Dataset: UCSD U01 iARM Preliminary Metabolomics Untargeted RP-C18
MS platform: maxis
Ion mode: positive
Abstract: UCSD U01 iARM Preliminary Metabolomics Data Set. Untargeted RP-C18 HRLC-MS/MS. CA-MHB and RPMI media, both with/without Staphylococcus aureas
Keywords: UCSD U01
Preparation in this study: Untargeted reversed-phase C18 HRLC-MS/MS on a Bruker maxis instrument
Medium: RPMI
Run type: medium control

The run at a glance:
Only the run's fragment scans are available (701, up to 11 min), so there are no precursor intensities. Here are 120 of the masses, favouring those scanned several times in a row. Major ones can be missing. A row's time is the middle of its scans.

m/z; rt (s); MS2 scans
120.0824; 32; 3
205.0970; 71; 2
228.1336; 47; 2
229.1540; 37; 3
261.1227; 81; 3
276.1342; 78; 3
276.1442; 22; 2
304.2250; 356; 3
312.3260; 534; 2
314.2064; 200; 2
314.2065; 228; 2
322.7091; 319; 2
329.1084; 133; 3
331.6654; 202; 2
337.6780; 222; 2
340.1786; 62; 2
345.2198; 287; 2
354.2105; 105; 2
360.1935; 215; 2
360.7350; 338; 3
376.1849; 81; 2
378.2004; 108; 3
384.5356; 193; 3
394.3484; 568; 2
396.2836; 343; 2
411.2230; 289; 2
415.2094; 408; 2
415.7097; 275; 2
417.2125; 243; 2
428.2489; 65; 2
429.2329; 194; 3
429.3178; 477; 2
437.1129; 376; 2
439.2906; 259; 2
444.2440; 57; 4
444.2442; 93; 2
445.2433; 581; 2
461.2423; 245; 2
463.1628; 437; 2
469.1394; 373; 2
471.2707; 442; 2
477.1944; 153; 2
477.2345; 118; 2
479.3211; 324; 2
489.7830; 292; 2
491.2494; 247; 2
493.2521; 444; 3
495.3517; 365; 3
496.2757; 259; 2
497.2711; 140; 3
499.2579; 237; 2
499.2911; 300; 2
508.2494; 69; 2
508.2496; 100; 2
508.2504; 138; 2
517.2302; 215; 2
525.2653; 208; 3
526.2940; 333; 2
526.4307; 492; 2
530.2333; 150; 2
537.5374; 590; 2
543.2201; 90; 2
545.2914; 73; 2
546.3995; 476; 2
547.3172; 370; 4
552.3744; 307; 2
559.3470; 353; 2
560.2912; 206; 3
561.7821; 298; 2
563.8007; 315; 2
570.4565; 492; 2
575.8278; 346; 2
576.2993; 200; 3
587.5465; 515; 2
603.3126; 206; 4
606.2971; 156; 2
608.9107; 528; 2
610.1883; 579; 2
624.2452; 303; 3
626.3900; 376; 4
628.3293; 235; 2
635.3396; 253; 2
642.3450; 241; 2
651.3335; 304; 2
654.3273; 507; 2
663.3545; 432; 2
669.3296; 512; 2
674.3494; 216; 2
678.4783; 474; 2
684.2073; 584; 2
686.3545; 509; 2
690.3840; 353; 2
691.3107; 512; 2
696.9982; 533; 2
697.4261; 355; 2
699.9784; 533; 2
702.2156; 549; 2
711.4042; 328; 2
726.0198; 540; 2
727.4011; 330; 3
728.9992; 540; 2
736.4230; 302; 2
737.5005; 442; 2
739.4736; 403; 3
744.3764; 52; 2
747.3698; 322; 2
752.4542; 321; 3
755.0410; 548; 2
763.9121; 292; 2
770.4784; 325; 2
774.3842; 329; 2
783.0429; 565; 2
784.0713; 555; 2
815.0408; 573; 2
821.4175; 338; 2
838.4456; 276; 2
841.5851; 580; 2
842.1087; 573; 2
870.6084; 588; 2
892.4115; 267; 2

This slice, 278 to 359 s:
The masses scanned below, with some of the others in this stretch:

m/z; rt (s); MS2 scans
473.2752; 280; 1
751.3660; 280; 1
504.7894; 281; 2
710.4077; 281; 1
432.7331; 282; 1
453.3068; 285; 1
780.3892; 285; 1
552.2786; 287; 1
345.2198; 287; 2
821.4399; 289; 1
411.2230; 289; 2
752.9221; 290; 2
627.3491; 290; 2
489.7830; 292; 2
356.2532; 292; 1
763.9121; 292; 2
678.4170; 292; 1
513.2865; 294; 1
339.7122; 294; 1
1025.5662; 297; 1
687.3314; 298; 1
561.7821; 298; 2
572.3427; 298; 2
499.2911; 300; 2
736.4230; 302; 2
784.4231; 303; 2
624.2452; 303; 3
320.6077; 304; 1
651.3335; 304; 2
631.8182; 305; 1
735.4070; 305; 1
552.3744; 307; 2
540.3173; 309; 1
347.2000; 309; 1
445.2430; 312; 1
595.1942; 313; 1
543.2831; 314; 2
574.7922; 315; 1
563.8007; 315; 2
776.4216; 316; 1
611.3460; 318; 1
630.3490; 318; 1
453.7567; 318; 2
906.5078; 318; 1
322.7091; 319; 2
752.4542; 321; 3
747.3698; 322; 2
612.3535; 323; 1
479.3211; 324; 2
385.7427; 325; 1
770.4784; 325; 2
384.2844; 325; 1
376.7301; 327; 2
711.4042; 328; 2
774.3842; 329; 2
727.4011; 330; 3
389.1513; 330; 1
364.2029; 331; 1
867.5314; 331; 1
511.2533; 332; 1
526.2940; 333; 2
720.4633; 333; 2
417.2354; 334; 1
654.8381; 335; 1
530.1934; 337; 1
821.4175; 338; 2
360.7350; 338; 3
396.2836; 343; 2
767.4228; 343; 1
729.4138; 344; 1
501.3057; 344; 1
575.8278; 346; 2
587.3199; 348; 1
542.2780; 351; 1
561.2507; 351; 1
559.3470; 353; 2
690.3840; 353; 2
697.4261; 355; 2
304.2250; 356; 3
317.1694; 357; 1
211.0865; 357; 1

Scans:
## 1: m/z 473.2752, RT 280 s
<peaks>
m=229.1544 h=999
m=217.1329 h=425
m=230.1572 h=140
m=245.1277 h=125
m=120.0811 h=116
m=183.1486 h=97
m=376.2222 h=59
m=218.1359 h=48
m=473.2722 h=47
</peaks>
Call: Likely formula C25H36N4O5 ([M+H]+, ion C25H37N4O5+). (p = 0.99).
Candidates for C25H36N4O5 [M+H]+, with the chance of each:
- 19% CCC(C)C(NC(=O)C1CCCN1C(=O)C(Cc1ccccc1)NC(=O)C1CCCN1)C(=O)O (in silico)
- 3% CC(C)CC(NC(=O)C1CCCN1C(=O)C(Cc1ccccc1)NC(=O)C1CCCN1)C(=O)O (in silico)
- 78% something else
Fragment ions:
- m/z 120.0811 C8H10N+
- m/z 183.1486 C10H19N2O+
- m/z 217.1329 C13H17N2O+
- m/z 229.1544 C11H21N2O3+
- m/z 376.2222 C20H30N3O4+ (C5H7NO lost)
- m/z 473.2722 precursor

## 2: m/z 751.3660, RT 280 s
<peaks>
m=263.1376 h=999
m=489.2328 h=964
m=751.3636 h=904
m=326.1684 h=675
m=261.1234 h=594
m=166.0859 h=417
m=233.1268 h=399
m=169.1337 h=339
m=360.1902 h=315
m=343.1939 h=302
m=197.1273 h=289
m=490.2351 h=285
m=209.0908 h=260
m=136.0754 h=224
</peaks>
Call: Likely CC(C)C(NC(=O)C1CCCN1C(=O)C(N)Cc1ccc(O)cc1)C(=O)NC(CCC(=O)O)C(=O)N1CCCC1C(=O)NC(Cc1ccccc1)C(=O)O or a close isomer (C38H50N6O10, [M+H]+). (p = 0.77).
Fragment ions:
- m/z 136.0754 C8H10NO+
- m/z 166.0859 C9H12NO2+
- m/z 169.1337 C9H17N2O+
- m/z 751.3636 precursor

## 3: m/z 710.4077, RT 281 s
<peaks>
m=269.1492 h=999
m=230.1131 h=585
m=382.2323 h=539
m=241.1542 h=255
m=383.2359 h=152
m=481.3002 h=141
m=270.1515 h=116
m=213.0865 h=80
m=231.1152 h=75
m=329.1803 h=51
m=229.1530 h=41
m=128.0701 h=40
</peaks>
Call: Likely formula C33H55N7O10 ([M+H]+, ion C33H56N7O10+). (p = 0.88).
Fragment ions:
- m/z 213.0865 C9H13N2O4+
- m/z 229.1530 C11H21N2O3+

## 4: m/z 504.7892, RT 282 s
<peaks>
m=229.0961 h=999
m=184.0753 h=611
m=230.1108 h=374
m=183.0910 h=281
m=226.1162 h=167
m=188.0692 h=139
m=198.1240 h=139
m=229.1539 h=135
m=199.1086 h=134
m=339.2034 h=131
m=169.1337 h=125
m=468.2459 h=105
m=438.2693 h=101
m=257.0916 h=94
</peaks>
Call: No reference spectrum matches. Formula: undetermined.

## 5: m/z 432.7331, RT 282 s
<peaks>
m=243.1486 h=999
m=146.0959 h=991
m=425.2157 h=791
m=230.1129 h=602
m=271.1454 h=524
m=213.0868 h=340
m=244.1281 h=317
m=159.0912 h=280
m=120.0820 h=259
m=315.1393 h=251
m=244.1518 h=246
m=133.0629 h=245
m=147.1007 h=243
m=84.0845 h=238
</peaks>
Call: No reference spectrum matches. Formula: undetermined.

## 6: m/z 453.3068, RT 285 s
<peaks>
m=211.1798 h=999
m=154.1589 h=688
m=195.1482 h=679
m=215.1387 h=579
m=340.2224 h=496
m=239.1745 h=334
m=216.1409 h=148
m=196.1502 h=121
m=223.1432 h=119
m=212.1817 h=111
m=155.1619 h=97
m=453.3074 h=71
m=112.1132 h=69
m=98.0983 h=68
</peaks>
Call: Likely formula C23H40N4O5 ([M+H]+, ion C23H41N4O5+). (p = 0.75).
Fragment ions:
- m/z 98.0983 C6H12N+
- m/z 112.1132 C7H14N+
- m/z 154.1589 C10H20N+
- m/z 195.1482 C11H19N2O+
- m/z 211.1798 C12H23N2O+
- m/z 215.1387 C10H19N2O3+
- m/z 340.2224 C17H30N3O4+
- m/z 453.3074 precursor

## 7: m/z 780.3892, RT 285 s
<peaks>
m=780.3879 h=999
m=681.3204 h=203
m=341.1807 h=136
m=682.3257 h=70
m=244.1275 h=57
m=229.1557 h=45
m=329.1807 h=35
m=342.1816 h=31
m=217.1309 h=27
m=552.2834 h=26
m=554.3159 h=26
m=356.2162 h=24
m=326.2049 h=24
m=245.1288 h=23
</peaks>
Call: Likely formula C37H55N7O10 ([M+Na]+, ion C37H55N7NaO10+). This scan alone may not settle the call. (p = 0.80)

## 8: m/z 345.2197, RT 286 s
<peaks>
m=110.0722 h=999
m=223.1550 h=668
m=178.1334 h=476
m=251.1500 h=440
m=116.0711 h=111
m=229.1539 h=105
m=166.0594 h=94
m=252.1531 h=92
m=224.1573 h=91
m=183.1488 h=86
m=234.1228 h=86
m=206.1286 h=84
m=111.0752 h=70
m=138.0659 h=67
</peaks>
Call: Likely magnesium adduct ion: MgC13H34N2O5Na+. (p = 0.51)

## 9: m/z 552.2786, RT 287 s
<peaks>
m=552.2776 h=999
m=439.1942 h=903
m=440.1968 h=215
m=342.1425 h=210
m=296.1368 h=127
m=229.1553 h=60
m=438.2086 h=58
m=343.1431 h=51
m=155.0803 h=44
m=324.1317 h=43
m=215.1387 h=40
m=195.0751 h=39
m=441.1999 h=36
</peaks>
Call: Likely formula C27H39N5O6 ([M+Na]+, ion C27H39N5NaO6+). (p = 0.97). Likely class: Polypeptides.
Candidates for C27H39N5O6 [M+Na]+, with the chance of each:
- 48% CCC(C)C(NC(=O)C1CCCN1C(=O)C(Cc1ccccc1)NC(=O)C1CCCN1C(=O)CN)C(=O)O
- 11% CC(C)CC(NC(=O)C1CCCN1C(=O)C(Cc1ccccc1)NC(=O)C1CCCN1C(=O)CN)C(=O)O
- 41% something else

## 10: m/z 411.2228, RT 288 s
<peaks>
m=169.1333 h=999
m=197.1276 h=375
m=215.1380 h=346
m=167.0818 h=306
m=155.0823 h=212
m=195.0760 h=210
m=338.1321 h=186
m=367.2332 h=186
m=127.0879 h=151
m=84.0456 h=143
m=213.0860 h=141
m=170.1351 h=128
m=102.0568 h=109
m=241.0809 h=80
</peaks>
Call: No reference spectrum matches. Formula: undetermined. Losses from the precursor: CO2 to 367.2332. By mass alone: 102.0568 C4H8NO2+, 84.0456 C4H6NO+.

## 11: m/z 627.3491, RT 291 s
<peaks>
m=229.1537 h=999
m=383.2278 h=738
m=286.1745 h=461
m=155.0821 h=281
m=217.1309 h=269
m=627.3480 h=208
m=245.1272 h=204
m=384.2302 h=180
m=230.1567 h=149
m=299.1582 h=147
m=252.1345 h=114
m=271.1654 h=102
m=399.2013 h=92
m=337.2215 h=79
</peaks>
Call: [M+H]+ of C32H46N6O7; a weak lead is Isoleucine, L-prolyl-phenylalanyl-prolylglycyl-prolyl-, CCC(C)C(NC(=O)C1CCCN1C(=O)CNC(=O)C1CCCN1C(=O)C(Cc1ccccc1)NC(=O)C1CCCN1)C(=O)O or something close to it. (p = 0.70). Likely class: Polypeptides.
Fragment ions:
- m/z 155.0821 C7H11N2O2+
- m/z 217.1309 C8H17N4O3+
- m/z 229.1537 C11H21N2O3+
- m/z 252.1345 C12H18N3O3+
- m/z 627.3480 precursor

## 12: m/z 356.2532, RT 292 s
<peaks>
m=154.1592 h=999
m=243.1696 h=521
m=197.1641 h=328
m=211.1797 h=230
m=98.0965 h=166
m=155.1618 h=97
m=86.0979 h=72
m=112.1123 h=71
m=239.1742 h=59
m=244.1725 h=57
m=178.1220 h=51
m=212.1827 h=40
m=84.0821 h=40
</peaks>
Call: Likely formula C18H33N3O4 ([M+H]+, ion C18H34N3O4+). (p = 0.77).
Fragment ions:
- m/z 84.0821 C5H10N+
- m/z 86.0979 C5H12N+
- m/z 98.0965 C6H12N+
- m/z 112.1123 C7H14N+
- m/z 154.1592 C10H20N+
- m/z 178.1220 C11H16NO+
- m/z 197.1641 C11H21N2O+
- m/z 211.1797 C12H23N2O+
- m/z 239.1742 C13H23N2O2+
- m/z 243.1696 C12H23N2O3+

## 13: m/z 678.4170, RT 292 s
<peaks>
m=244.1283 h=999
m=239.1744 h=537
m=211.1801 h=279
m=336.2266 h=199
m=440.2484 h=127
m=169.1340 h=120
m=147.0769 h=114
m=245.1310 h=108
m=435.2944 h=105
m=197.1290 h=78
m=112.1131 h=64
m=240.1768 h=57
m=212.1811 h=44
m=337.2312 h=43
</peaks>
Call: Tentative composition C33H56N7O8+. (p = 0.56).
Fragment ions:
- m/z 112.1131 C7H14N+
- m/z 147.0769 C5H11N2O3+
- m/z 169.1340 C9H17N2O+
- m/z 197.1290 C10H17N2O2+
- m/z 211.1801 C12H23N2O+

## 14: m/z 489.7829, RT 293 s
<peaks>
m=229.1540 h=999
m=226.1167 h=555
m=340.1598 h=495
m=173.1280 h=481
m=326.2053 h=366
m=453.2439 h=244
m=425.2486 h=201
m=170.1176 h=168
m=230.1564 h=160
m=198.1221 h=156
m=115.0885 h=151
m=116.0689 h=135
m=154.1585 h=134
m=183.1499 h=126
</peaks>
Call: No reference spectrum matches. Formula: undetermined. By mass alone: 154.1585 C10H20N+, 115.0885 C5H11N2O+.

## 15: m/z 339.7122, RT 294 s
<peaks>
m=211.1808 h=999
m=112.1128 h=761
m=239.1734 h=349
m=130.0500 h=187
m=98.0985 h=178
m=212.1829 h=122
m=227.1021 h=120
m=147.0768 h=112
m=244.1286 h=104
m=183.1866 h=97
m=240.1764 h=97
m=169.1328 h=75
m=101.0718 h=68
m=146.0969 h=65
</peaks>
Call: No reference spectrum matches. Formula: undetermined. By mass alone: 112.1128 C7H14N+, 101.0718 C4H9N2O+, 98.0985 C6H12N+.

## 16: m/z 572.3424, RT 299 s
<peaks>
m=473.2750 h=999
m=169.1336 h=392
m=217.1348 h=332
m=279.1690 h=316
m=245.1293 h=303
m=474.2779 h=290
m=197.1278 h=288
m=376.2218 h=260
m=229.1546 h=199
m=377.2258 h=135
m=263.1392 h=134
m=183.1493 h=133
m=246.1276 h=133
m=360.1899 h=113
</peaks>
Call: Likely formula C30H45N5O6 ([M+H]+, ion C30H46N5O6+). (p = 0.91).
Candidates for C30H45N5O6 [M+H]+, with the chance of each:
- 56% CC(C)CC(NC(=O)C(Cc1ccccc1)NC(=O)C1CCCN1C(=O)C1CCCN1C(=O)C(N)C(C)C)C(=O)O
- 5% CCC(C)C(NC(=O)C(Cc1ccccc1)NC(=O)C1CCCN1C(=O)C1CCCN1C(=O)C(N)C(C)C)C(=O)O (in silico)
- 39% something else
Fragment ions:
- m/z 169.1336 C9H17N2O+
- m/z 183.1493 C10H19N2O+
- m/z 217.1348 C13H17N2O+
- m/z 229.1546 C11H21N2O3+
- m/z 245.1293 C14H17N2O2+
- m/z 246.1276 C18H16N+
- m/z 263.1392 C14H19N2O3+
- m/z 473.2750 C25H37N4O5+ (C5H9NO lost)

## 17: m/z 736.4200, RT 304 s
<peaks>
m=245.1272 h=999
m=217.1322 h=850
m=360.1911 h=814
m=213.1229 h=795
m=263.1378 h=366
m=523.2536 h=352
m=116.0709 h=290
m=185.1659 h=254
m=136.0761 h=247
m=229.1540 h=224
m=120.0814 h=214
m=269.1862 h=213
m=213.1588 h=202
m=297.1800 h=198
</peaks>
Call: Tentative composition C39H55N6O8+. The selected precursor is its M+1 isotope peak. (p = 0.52)

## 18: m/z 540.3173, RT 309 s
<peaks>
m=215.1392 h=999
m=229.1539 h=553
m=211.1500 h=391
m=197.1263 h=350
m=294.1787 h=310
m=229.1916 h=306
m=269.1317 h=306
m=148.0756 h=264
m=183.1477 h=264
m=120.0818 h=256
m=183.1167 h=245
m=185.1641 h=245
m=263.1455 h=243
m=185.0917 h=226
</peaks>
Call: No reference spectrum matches. Formula: undetermined.

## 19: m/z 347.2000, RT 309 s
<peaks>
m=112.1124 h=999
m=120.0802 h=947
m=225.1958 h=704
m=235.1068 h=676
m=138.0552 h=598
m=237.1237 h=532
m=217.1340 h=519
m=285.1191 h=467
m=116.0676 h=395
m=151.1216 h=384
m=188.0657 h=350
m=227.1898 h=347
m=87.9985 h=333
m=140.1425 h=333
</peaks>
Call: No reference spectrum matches. Formula: undetermined. By mass alone: 140.1425 C9H18N+, 112.1124 C7H14N+.

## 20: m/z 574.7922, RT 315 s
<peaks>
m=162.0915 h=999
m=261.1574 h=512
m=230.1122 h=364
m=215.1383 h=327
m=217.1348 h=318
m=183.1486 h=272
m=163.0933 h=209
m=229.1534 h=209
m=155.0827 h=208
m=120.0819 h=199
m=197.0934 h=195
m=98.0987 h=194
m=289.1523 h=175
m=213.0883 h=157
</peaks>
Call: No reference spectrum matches. Formula: undetermined.

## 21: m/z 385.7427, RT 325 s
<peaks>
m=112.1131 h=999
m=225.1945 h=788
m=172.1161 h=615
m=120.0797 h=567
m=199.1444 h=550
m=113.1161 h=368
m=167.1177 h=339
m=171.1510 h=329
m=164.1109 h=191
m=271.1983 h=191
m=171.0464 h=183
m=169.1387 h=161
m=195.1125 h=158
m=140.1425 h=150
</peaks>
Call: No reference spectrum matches. Formula: undetermined. By mass alone: 140.1425 C9H18N+, 112.1131 C7H14N+.

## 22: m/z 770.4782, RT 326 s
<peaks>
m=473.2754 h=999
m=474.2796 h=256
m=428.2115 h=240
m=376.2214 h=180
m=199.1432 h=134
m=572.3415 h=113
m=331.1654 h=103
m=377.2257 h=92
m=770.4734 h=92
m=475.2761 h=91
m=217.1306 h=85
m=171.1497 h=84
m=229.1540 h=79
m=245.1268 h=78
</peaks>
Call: Likely formula C40H63N7O8 ([M+H]+, ion C40H64N7O8+). (p = 0.91).
Candidates for C40H63N7O8 [M+H]+, with the chance of each:
- 15% CC(C)CC(NC(=O)C(Cc1ccccc1)NC(=O)C1CCCN1C(=O)C1CCCN1C(=O)C(NC(=O)C(NC(=O)C(N)C(C)C)C(C)C)C(C)C)C(=O)O (in silico)
- 85% something else
Fragment ions:
- m/z 171.1497 C9H19N2O+
- m/z 217.1306 C8H17N4O3+
- m/z 229.1540 C11H21N2O3+

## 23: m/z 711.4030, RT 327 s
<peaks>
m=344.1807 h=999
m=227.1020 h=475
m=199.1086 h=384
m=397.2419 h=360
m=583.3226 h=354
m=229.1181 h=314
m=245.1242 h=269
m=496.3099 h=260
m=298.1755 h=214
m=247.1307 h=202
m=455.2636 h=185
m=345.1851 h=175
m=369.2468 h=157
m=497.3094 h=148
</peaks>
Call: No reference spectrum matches. Formula: undetermined.

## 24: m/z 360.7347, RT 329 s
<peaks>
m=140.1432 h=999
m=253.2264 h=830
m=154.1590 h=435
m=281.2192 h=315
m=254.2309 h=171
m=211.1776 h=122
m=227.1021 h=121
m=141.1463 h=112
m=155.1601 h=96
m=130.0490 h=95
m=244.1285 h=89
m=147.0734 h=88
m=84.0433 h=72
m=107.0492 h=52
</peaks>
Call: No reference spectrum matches. Formula: undetermined. By mass alone: 154.1590 C10H20N+, 140.1432 C9H18N+.

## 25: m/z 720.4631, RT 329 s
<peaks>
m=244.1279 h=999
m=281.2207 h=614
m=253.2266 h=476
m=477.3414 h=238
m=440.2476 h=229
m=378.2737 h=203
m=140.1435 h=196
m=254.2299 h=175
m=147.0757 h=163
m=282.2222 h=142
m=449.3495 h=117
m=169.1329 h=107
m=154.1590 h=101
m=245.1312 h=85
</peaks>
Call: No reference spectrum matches. Formula: undetermined. By mass alone: 154.1590 C10H20N+, 147.0757 C5H11N2O3+, 140.1435 C9H18N+.

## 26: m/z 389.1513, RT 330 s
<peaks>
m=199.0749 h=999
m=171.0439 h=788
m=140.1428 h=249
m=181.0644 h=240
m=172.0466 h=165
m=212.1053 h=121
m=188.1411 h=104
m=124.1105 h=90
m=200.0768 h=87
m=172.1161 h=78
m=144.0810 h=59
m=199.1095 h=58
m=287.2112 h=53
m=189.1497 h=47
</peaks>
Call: Likely formula C20H24N2O4S ([M+H]+, ion C20H25N2O4S+). (p = 0.93).
Candidates for C20H24N2O4S [M+H]+, with the chance of each:
- 48% CCOc1ccc2ccccc2c1C(=O)N1CCN(S(=O)(=O)C2CC2)CC1
- 18% CCOc1ccc2ccccc2c1C(=O)NCC1NC(C(=O)O)C(C)(C)S1
- 7% C=CS(=O)(=O)NCC1CCN(C(=O)c2c(OCC)ccc3ccccc23)C1
- 27% something else
Fragment ions:
- m/z 140.1428 C9H18N+
- m/z 144.0810 C10H10N+
- m/z 172.1161 C9H18NS+
- m/z 199.1095 C9H15N2O3+

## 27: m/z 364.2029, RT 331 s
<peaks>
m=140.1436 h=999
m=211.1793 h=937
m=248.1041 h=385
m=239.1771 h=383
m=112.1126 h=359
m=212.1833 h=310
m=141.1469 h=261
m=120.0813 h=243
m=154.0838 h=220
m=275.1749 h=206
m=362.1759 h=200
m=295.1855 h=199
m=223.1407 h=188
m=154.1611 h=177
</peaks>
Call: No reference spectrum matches. Formula: undetermined. By mass alone: 154.1611 C10H20N+, 140.1436 C9H18N+, 112.1126 C7H14N+.

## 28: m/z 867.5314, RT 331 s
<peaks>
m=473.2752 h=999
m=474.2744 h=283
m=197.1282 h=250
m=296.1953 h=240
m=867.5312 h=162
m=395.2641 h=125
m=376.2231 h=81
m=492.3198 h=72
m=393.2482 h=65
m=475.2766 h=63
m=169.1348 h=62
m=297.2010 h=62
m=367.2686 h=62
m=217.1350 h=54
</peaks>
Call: Likely formula C45H70N8O9 ([M+H]+, ion C45H71N8O9+). (p = 0.78).
Fragment ions:
- m/z 169.1348 C9H17N2O+
- m/z 217.1350 C13H17N2O+
- m/z 867.5312 precursor

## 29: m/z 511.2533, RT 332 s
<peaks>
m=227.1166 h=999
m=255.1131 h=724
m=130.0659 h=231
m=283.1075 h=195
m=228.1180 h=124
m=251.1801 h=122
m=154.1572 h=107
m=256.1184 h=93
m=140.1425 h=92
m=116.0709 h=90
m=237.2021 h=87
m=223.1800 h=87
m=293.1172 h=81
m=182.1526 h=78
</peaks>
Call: Likely formula C27H34N4O6 ([M+H]+, ion C27H35N4O6+). This scan alone may not settle the call. (p = 0.90).
Fragment ions:
- m/z 116.0709 C5H10NO2+
- m/z 130.0659 C9H8N+
- m/z 140.1425 C9H18N+
- m/z 223.1800 C13H23N2O+
- m/z 251.1801 C19H23+
- m/z 255.1131 C15H15N2O2+

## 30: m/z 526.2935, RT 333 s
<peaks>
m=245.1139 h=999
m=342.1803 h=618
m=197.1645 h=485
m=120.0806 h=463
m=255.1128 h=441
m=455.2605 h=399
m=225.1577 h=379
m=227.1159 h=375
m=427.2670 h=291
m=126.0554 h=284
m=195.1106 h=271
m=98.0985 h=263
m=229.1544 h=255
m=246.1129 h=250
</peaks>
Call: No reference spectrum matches. Formula: undetermined. By mass alone: 98.0985 C6H12N+.

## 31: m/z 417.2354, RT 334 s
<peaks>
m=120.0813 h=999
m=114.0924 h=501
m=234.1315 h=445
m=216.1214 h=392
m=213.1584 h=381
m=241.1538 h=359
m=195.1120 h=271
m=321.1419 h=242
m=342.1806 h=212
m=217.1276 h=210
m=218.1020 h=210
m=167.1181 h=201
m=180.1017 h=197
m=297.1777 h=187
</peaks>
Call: Tentative composition C18H33N4O7+. This spectrum alone may not be enough to confirm it. (p = 0.62).
Fragment ions:
- m/z 114.0924 C6H12NO+
- m/z 120.0813 C8H10N+
- m/z 167.1181 C9H15N2O+
- m/z 180.1017 C10H14NO2+
- m/z 195.1120 C10H15N2O2+
- m/z 213.1584 C11H21N2O2+
- m/z 218.1020 C9H16NO5+
- m/z 297.1777 C10H25N4O6+
- m/z 321.1419 C11H21N4O7+ (C7H12 lost)

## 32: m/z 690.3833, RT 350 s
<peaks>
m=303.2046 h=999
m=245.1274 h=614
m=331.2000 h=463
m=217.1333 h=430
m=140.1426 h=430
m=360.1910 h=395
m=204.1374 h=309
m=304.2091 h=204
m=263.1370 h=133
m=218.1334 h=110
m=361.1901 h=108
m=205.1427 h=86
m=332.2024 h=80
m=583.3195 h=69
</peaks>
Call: Likely formula C38H51N5O7 ([M+H]+, ion C38H52N5O7+). (p = 0.92).
Fragment ions:
- m/z 140.1426 C9H18N+
- m/z 217.1333 C13H17N2O+

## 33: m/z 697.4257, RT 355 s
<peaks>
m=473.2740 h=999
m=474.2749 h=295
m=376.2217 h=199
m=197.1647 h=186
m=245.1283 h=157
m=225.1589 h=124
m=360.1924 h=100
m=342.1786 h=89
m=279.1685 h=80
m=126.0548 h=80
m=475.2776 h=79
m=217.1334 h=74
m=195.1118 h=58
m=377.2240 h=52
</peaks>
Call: Likely formula C37H56N6O7 ([M+H]+, ion C37H57N6O7+). (p = 0.95). Likely class: Polypeptides.
Fragment ions:
- m/z 126.0548 C6H8NO2+
- m/z 197.1647 C11H21N2O+
- m/z 217.1334 C13H17N2O+
- m/z 245.1283 C14H17N2O2+

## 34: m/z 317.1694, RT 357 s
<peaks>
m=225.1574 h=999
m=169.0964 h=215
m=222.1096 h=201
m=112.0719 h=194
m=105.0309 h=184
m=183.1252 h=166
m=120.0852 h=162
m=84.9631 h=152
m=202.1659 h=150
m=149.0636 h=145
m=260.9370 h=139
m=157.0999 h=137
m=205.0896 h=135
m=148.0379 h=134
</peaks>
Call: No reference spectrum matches. Formula: undetermined.

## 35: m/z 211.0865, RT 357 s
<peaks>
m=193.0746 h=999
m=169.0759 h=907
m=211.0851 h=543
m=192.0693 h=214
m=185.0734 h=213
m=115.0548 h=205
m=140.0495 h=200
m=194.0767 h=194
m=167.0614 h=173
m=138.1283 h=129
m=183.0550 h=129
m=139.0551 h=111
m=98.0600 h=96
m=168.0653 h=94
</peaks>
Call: Likely formula C13H10N2O ([M+H]+, ion C13H11N2O+). (p = 0.84).
Candidates for C13H10N2O [M+H]+, with the chance of each:
- 31% 1-acetyl beta carboline, CC(=O)c1nccc2c1[nH]c1ccccc12
- 69% something else
Fragment ions:
- m/z 115.0548 C9H7+ (C4H4N2O lost)
- m/z 139.0551 C11H7+ (C2H4N2O lost)
- m/z 140.0495 C10H6N+ (C3H5NO lost)
- m/z 167.0614 C11H7N2+ (C2H4O lost)
- m/z 169.0759 C11H9N2+ (C2H2O lost)
- m/z 183.0550 C11H7N2O+ (C2H4 lost)
- m/z 185.0734 C11H9N2O+ (C2H2 lost)
- m/z 193.0746 C13H9N2+ (H2O lost)
- m/z 211.0851 precursor

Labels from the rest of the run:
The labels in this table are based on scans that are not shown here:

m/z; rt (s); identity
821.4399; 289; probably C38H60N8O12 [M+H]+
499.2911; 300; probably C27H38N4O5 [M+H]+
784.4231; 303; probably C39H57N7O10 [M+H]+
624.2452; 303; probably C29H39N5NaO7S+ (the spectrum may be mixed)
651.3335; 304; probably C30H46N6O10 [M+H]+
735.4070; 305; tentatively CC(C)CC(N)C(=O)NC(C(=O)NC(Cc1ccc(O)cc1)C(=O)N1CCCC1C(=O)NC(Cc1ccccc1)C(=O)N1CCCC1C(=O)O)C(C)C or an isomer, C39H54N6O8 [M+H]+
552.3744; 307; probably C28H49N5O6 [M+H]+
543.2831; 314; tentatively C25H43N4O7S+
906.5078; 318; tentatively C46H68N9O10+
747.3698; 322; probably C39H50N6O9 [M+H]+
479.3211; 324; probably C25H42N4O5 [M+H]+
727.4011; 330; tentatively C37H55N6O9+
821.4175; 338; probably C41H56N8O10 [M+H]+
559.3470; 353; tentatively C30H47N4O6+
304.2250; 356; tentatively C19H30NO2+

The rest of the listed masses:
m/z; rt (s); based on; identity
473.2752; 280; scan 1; probably C25H36N4O5 [M+H]+
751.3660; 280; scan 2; likely CC(C)C(NC(=O)C1CCCN1C(=O)C(N)Cc1ccc(O)cc1)C(=O)NC(CCC(=O)O)C(=O)N1CCCC1C(=O)NC(Cc1ccccc1)C(=O)O or an isomer, C38H50N6O10 [M+H]+
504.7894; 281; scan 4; unlabelled
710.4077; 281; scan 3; probably C33H55N7O10 [M+H]+
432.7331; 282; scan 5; unlabelled
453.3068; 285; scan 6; probably C23H40N4O5 [M+H]+
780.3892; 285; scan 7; probably C37H55N7O10 [M+Na]+
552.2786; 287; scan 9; probably C27H39N5O6 [M+Na]+
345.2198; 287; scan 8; probably a magnesium adduct ion
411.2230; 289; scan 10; unlabelled
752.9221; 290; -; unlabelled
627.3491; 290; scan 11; tentatively Isoleucine, L-prolyl-phenylalanyl-prolylglycyl-prolyl- or an isomer, C32H46N6O7 [M+H]+
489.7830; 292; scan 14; unlabelled
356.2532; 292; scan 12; probably C18H33N3O4 [M+H]+
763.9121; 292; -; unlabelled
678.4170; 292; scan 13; tentatively C33H56N7O8+
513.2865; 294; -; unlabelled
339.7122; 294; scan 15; unlabelled
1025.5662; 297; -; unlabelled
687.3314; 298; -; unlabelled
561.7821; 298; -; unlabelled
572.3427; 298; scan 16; probably C30H45N5O6 [M+H]+
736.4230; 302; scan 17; perhaps an isotope peak of C39H55N6O8+
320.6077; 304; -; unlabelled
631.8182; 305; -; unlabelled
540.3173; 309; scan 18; unlabelled
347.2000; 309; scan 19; unlabelled
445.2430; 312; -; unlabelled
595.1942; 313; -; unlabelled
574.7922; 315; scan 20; unlabelled
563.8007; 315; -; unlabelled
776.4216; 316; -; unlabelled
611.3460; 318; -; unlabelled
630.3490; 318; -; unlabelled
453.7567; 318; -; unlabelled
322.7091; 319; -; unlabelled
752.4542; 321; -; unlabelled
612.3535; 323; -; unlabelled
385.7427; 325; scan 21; unlabelled
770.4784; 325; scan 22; probably C40H63N7O8 [M+H]+
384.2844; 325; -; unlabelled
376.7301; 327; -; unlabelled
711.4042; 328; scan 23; unlabelled
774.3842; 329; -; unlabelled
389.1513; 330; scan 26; probably C20H24N2O4S [M+H]+
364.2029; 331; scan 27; unlabelled
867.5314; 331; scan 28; probably C45H70N8O9 [M+H]+
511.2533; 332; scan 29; probably C27H34N4O6 [M+H]+
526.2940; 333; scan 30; unlabelled
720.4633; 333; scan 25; unlabelled
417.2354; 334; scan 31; tentatively C18H33N4O7+
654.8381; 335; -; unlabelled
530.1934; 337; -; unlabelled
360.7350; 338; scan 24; unlabelled
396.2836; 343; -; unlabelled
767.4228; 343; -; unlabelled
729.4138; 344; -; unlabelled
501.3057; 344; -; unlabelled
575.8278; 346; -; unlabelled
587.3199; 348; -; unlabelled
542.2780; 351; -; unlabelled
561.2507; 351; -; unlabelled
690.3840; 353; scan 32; probably C38H51N5O7 [M+H]+
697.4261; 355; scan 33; probably C37H56N6O7 [M+H]+
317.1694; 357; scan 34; unlabelled
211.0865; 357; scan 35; probably C13H10N2O [M+H]+